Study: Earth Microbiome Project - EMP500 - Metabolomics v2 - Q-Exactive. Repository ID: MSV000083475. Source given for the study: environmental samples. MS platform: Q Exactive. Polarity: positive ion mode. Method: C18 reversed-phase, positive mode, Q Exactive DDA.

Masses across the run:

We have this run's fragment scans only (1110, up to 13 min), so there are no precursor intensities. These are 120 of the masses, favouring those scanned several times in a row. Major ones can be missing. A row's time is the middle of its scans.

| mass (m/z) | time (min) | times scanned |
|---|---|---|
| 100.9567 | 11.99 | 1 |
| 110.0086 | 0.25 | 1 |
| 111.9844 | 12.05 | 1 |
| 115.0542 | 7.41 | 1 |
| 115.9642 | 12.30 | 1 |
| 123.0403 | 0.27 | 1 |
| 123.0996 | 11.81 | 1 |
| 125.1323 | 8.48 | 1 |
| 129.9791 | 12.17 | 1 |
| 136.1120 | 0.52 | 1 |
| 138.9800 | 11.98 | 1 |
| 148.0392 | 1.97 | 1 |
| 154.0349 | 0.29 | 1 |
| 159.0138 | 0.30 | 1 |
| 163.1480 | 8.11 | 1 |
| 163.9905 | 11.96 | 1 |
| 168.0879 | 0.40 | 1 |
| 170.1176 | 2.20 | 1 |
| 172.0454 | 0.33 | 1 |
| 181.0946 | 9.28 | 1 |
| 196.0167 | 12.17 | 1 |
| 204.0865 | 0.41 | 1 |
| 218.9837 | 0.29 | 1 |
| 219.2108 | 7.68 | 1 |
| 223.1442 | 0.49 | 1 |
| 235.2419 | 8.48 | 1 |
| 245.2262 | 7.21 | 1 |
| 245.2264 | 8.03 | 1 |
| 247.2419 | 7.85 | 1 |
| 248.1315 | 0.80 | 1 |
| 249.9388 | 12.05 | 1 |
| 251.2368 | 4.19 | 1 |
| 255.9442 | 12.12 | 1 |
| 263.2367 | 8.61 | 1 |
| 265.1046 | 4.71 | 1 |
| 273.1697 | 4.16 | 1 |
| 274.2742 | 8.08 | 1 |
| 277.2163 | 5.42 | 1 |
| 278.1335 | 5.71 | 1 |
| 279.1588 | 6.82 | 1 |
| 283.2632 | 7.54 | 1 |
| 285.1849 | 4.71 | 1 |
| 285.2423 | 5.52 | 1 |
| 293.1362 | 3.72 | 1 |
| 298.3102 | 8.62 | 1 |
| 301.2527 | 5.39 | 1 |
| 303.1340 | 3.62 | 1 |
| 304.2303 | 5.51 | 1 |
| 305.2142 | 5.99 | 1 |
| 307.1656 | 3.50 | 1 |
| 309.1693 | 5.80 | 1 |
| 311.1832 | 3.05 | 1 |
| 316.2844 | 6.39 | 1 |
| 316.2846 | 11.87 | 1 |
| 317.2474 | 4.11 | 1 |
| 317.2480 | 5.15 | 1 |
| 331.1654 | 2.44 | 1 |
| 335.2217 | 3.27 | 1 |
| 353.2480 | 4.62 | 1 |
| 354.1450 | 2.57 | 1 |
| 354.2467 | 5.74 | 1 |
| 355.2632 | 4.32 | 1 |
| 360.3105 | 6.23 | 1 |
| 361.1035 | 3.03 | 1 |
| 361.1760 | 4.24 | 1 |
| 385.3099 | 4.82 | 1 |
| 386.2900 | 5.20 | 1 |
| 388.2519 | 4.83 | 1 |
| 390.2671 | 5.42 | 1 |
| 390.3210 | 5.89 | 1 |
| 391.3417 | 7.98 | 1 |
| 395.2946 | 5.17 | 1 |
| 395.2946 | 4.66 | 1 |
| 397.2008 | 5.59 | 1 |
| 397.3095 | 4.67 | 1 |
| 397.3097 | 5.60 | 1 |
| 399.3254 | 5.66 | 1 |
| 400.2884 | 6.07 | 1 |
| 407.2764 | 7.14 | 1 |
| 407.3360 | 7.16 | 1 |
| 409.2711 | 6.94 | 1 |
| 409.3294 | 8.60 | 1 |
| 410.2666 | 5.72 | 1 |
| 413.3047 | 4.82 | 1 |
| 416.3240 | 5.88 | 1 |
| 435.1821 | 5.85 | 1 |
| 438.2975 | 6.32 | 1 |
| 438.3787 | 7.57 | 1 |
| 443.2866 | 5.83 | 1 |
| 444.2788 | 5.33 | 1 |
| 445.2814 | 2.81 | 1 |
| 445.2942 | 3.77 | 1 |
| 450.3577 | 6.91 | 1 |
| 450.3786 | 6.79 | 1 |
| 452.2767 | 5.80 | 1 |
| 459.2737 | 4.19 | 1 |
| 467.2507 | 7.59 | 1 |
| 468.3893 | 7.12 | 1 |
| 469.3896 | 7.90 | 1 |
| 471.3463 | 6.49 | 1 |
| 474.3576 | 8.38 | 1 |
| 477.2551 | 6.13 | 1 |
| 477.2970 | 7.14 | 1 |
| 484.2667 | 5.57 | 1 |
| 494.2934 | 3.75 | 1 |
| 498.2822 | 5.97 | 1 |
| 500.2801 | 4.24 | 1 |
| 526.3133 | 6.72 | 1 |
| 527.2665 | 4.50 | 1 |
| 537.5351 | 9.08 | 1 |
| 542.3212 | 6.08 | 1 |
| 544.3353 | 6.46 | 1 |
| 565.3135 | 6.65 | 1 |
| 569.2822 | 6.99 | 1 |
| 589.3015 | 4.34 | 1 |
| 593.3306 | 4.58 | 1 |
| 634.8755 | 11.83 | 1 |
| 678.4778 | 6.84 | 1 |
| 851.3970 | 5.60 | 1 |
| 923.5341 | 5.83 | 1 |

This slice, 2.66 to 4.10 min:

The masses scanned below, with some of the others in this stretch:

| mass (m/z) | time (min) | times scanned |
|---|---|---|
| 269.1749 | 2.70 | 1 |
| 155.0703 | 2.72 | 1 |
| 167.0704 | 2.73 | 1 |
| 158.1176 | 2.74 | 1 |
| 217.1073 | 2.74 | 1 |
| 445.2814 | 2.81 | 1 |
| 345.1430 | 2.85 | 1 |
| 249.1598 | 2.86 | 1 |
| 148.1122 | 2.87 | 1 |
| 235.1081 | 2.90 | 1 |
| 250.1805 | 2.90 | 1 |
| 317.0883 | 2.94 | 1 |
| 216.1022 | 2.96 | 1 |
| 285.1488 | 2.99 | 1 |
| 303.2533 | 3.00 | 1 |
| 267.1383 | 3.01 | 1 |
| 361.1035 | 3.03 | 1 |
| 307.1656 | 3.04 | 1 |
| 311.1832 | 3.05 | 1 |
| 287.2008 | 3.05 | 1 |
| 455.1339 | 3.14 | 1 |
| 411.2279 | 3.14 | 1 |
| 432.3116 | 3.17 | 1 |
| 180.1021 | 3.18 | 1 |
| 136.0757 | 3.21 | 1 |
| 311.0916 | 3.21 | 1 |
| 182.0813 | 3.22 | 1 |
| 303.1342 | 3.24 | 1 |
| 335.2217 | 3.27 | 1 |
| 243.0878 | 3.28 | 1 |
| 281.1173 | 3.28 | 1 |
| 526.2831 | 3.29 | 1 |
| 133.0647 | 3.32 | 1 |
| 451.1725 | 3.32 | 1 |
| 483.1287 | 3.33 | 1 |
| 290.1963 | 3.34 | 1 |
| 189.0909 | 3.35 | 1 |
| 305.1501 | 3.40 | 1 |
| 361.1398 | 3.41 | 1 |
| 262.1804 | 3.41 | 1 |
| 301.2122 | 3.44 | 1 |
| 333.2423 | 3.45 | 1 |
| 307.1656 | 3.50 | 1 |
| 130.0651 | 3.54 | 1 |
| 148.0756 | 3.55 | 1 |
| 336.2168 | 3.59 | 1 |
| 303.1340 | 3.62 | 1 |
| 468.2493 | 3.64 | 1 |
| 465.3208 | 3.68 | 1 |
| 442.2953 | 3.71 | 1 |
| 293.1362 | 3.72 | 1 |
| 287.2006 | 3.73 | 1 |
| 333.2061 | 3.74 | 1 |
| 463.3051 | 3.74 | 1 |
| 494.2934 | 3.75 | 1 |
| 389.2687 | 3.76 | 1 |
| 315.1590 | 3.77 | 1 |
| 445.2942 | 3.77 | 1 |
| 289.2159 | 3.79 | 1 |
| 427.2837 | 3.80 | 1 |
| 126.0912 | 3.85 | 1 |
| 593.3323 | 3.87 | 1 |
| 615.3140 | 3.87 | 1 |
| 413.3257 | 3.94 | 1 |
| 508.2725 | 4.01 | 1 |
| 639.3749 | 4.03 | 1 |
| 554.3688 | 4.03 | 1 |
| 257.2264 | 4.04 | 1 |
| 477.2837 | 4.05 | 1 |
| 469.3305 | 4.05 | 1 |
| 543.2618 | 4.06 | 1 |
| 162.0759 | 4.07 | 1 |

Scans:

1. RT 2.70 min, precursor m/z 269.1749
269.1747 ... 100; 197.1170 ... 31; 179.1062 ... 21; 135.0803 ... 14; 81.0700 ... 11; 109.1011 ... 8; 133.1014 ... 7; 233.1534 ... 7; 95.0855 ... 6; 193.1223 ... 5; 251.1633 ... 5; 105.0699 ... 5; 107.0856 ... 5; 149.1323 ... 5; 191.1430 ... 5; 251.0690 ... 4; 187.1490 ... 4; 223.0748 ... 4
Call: Ion formula C15H25O4+; adduct and structure open.

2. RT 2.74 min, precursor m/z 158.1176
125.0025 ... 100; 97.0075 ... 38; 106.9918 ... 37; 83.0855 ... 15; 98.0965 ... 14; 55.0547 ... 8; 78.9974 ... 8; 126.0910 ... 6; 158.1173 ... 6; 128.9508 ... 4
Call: Mass differences fit C2H4O2 to 98.0965, C2H5NO2 to 83.0855. Ion formula C8H16NO2+; adduct and structure open. A better scan would help confirm this. Some main peaks are unassigned, so the spectrum may be mixed.

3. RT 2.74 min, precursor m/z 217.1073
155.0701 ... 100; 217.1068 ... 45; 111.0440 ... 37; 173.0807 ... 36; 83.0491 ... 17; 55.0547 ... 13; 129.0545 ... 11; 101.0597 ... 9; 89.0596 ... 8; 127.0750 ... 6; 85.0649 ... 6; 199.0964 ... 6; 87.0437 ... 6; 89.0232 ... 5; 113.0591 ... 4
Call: Ion formula C10H17O5+; adduct and structure open.

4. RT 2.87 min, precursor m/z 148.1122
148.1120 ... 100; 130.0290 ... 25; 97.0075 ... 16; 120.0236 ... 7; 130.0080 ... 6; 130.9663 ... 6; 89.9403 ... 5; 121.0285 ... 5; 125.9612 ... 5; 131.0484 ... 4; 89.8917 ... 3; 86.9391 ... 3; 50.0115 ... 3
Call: Ion formula probably C10H14N+. This ion alone may not settle the call.

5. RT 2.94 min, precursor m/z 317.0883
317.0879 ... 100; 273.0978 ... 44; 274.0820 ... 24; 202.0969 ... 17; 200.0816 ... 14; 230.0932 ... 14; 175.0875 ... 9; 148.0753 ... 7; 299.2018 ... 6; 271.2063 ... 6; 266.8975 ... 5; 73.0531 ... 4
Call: Mass differences fit HNCO to 274.0820, CO2 to 273.0978. C14H13N4O5+; most likely C14H12N4O5 as [M+H]+. No structure assigned.

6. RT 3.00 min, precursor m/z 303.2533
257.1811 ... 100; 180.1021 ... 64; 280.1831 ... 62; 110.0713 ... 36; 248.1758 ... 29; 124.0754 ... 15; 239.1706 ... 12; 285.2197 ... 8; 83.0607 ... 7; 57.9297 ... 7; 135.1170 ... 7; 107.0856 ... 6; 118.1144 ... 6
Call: Ion formula C17H35O4+; adduct and structure open. A better scan would help confirm this. Some main peaks are unassigned, so the spectrum may be mixed.

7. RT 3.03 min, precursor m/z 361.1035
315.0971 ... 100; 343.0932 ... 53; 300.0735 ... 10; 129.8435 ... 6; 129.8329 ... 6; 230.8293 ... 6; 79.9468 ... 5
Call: Mass differences fit H2O to 343.0932, CH2O2 to 315.0971. Candidate ion formulas, none certain: C17H17N2O7+, score 0.75. Top candidate: [M+H]+ of C17H16N2O7.

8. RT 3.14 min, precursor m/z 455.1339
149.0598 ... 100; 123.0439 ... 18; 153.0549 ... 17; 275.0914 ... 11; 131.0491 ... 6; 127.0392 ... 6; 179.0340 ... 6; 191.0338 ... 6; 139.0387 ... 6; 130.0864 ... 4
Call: Ion formula probably C24H23O9+.

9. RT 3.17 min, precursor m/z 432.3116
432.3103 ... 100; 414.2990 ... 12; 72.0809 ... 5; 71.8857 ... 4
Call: Ion formula probably C26H42NO4+.

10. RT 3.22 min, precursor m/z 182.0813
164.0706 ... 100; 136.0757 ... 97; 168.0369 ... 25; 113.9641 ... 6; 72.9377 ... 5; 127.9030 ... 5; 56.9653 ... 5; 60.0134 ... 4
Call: Mass differences fit H2O to 164.0706, CH2O2 to 136.0757. C9H12NO3+; most likely C9H11NO3 as [M+H]+. No structure assigned.
Candidates for C9H11NO3 [M+H]+, with the chance of each: Tyrosine, NC(Cc1ccc(O)cc1)C(=O)O 0.13 | other 0.87

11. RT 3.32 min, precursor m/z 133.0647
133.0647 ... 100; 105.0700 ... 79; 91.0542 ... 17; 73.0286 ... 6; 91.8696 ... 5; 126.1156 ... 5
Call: Mass differences fit CO to 105.0700, C2H2O to 91.0542. Ion formula C9H9O+; adduct and structure open.

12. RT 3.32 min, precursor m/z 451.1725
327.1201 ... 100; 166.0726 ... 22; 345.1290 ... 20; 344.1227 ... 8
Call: Ion formula probably C21H32KO8+. This ion alone may not settle the call.

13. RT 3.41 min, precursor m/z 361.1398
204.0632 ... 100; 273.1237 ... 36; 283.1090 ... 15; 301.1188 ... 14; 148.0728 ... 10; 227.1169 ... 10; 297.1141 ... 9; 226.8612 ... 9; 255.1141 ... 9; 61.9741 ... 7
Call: Mass differences fit C2H4O2 to 301.1188. C18H21N2O6+; most likely C18H20N2O6 as [M+H]+. No structure assigned. A better scan would help confirm this.
Candidates for C18H20N2O6 [M+H]+, with the chance of each: CC1=C(CCC(=O)O)C(=Cc2[nH]c(C=O)c(C)c2CCC(=O)O)NC1=O (in silico) 0.07 | Cc1c(-c2[nH]c(C=O)c(CCC(=O)O)c2C)[nH]c(C=O)c1CCC(=O)O (in silico) 0.03 | Cc1c(C=O)[nH]c(-c2[nH]c(C=O)c(C)c2CCC(=O)O)c1CCC(=O)O (in silico) 0.03 | other 0.87

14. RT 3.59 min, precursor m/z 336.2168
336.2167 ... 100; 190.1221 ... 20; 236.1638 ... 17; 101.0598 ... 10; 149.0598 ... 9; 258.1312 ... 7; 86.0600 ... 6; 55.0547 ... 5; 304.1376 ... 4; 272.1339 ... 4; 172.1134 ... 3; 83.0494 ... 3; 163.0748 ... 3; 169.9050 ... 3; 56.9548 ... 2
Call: Ion formula probably C19H30NO4+.

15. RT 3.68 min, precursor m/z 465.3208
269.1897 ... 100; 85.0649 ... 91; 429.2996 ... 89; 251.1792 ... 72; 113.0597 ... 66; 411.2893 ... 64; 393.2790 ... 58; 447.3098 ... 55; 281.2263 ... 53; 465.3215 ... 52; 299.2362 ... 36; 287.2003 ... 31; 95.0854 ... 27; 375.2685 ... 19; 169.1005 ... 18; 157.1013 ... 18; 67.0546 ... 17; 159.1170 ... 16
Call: Mass differences fit H2O to 447.3098, 2 H2O to 429.2996, 3 H2O to 411.2893. C27H45O6+; most likely C27H44O6 as [M+H]+. No structure assigned.

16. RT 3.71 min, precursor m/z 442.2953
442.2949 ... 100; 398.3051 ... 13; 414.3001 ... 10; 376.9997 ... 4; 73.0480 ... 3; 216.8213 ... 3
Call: Mass differences fit CO to 414.3001, CO2 to 398.3051. Ion formula probably C27H40NO4+.
Candidates for C27H39NO4 [M+H]+, with the chance of each: CC(C)C1=CC2CC3(C=O)C4CCC(C)C4CC2(C2=NOC(CC(C)(C)C)C2)C13C(=O)O 0.22 | CC(C)CCC1CC(C23CC4C(C)CCC4C4(C=O)CC2C=C(C(C)C)C43C(=O)O)=NO1 0.05 | other 0.73

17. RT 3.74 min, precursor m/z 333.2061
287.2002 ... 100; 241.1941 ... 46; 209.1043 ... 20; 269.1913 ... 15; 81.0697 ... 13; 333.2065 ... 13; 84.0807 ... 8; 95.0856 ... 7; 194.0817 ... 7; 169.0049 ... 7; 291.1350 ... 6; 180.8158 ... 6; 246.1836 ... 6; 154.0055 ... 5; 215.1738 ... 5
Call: Mass differences fit CH2O2 to 287.2002, CH2O2 + H2O to 269.1913. C20H29O4+; most likely C20H28O4 as [M+H]+. No structure assigned.
Candidates for C20H28O4 [M+H]+, with the chance of each: Gibberellin A12, C=C1CC23CC1CCC2C1(C)CCCC(C)(C(=O)O)C1C3C(=O)O 0.10 | other 0.90

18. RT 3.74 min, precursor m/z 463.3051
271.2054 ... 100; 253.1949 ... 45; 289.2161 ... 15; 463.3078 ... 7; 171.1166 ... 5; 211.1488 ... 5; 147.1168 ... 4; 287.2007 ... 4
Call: Ion formula C27H43O6+; adduct and structure open.

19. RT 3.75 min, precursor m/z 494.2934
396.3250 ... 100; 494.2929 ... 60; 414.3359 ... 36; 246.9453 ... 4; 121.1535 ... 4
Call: Ion formula C27H44NO5S+; adduct and structure open.

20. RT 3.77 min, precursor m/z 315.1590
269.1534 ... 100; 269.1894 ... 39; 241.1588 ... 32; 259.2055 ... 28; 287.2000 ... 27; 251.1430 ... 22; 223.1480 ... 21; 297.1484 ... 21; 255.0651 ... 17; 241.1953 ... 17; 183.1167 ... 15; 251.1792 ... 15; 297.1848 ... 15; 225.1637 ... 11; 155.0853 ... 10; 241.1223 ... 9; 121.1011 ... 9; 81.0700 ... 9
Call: Ion formula C19H23O4+; adduct and structure open.
Candidates, with the chance of each: Gibberellin A4, C=C1CC23CC1CCC2C12CCC(O)C(C)(C(=O)O1)C2C3C(=O)O as [M+H-H2O]+ 0.08 | 2,3-Didehydro-gibberellin A9, C=C1CC23CC1CCC2C12CC=CC(C)(C(=O)O1)C2C3C(=O)O as [M+H]+ 0.04 | other 0.88

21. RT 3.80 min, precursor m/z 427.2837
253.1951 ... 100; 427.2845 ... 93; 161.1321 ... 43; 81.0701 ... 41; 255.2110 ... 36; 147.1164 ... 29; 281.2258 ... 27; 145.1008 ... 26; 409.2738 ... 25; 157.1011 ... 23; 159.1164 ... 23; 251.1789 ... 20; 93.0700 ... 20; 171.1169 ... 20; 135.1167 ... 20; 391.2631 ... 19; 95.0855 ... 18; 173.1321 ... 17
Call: Ion formula C27H39O4+; adduct and structure open.

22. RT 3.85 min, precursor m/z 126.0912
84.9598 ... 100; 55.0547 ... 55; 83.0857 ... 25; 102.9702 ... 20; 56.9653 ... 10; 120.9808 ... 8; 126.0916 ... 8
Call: Mass differences fit HNCO to 83.0857. Ion formula C7H12NO+; adduct and structure open. Some main peaks are unassigned, so the spectrum may be mixed.

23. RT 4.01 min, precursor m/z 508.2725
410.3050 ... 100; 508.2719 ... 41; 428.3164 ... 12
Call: C27H42NO6S+; most likely C27H41NO6S as [M+H]+. No structure assigned. Likely class: Steroids and steroid derivatives.

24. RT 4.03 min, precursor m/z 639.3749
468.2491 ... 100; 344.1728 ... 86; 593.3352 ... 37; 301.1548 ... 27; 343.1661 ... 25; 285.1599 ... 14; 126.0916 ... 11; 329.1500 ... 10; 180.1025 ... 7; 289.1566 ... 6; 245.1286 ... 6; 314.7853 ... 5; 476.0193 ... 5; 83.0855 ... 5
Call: Ion formula probably C35H51N4O7+.

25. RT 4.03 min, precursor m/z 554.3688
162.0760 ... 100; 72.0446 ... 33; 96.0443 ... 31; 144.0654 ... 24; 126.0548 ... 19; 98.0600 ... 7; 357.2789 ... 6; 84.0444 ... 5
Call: C30H52NO8+; most likely C30H51NO8 as [M+H]+. No structure assigned.

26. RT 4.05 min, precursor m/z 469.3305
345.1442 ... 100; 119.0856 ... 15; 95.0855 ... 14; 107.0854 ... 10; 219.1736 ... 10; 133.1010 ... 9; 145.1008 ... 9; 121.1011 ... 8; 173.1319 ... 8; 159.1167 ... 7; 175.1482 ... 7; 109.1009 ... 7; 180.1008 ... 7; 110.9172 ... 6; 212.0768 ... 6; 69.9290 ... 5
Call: Ion formula probably C30H45O4+. Some main peaks are unassigned, so the spectrum may be mixed.

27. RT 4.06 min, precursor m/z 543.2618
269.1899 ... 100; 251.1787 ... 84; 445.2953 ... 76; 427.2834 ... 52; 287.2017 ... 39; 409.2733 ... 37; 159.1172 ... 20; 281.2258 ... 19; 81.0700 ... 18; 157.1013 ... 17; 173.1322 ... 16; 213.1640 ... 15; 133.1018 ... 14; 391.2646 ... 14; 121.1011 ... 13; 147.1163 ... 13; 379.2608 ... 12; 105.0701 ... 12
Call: Ion formula probably C27H43O9S+.

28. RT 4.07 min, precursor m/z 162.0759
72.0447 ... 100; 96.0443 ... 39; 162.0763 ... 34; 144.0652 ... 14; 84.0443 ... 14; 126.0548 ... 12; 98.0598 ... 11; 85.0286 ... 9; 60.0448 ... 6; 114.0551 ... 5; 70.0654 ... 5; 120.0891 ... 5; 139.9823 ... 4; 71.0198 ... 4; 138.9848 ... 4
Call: Ion formula C6H12NO4+; adduct and structure open.

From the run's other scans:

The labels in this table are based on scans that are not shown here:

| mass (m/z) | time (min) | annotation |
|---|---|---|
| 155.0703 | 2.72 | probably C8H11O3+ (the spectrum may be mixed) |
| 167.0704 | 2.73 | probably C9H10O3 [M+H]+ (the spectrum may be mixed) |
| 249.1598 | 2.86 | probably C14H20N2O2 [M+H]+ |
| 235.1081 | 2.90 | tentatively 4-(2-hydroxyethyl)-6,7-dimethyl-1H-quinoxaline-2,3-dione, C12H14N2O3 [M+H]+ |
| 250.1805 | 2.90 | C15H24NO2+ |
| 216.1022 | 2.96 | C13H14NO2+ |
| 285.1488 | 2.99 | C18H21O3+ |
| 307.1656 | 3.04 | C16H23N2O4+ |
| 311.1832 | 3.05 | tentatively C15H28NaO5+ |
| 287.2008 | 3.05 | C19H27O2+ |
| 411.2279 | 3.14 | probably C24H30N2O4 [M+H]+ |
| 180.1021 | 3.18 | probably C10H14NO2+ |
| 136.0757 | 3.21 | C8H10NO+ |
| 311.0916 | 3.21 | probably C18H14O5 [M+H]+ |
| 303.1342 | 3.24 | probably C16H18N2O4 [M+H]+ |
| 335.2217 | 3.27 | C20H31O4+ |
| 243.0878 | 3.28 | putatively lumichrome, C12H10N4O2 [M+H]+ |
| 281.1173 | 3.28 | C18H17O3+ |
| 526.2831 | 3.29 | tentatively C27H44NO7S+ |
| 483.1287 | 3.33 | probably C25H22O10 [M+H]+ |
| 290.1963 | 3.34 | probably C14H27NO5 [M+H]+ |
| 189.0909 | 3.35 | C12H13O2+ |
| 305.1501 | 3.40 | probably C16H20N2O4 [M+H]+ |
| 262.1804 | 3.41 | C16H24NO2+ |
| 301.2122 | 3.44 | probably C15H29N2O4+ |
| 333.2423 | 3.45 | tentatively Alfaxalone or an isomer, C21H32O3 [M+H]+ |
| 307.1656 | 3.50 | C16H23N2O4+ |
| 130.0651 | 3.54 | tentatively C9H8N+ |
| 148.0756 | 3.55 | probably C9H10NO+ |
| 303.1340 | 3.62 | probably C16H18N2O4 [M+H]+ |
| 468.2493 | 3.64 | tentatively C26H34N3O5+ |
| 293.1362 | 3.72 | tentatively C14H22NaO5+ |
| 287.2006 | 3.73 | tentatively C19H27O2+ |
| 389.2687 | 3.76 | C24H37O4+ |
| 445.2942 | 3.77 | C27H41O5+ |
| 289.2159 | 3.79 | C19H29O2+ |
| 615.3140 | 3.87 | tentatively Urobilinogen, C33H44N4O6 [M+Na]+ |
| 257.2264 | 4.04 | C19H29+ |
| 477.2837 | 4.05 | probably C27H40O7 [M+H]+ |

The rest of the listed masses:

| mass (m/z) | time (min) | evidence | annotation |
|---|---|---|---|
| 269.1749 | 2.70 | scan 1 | C15H25O4+ |
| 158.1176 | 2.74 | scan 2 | probably C8H16NO2+ (the spectrum may be mixed) |
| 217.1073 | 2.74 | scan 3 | C10H17O5+ |
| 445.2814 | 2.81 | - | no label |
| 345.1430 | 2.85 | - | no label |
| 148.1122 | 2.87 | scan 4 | tentatively C10H14N+ |
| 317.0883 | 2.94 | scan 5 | probably C14H12N4O5 [M+H]+ |
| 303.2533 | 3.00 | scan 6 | probably C17H35O4+ (the spectrum may be mixed) |
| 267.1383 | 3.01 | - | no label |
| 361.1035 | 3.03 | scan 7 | no label |
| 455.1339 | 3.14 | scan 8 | tentatively C24H23O9+ |
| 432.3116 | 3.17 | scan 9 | tentatively C26H42NO4+ |
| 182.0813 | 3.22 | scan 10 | probably C9H11NO3 [M+H]+ |
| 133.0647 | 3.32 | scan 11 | C9H9O+ |
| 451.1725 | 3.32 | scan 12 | tentatively C21H32KO8+ |
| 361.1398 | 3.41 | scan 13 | probably C18H20N2O6 [M+H]+ |
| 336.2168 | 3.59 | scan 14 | tentatively C19H30NO4+ |
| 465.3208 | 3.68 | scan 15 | probably C27H44O6 [M+H]+ |
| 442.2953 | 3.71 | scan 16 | tentatively C27H40NO4+ |
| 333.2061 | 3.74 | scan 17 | probably C20H28O4 [M+H]+ |
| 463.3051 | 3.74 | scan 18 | C27H43O6+ |
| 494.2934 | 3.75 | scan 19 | C27H44NO5S+ |
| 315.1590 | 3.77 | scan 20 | C19H23O4+ |
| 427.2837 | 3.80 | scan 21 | C27H39O4+ |
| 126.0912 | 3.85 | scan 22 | probably C7H12NO+ (the spectrum may be mixed) |
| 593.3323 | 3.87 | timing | probably [M+H]+ of the molecule that gives 615.3140 (tentatively Urobilinogen) |
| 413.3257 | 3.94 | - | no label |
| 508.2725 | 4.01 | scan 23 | probably C27H41NO6S [M+H]+ |
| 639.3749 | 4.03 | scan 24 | tentatively C35H51N4O7+ |
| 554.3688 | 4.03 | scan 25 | probably C30H51NO8 [M+H]+ |
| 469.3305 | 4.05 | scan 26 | tentatively C30H45O4+ (the spectrum may be mixed) |
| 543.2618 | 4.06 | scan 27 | tentatively C27H43O9S+ |
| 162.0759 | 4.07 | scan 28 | C6H12NO4+ |

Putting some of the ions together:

- At 3.87 min, 2 masses probably come from one molecule, tentatively Urobilinogen (C33H44N4O6): 615.3140 [M+Na]+ and 593.3323 [M+H]+.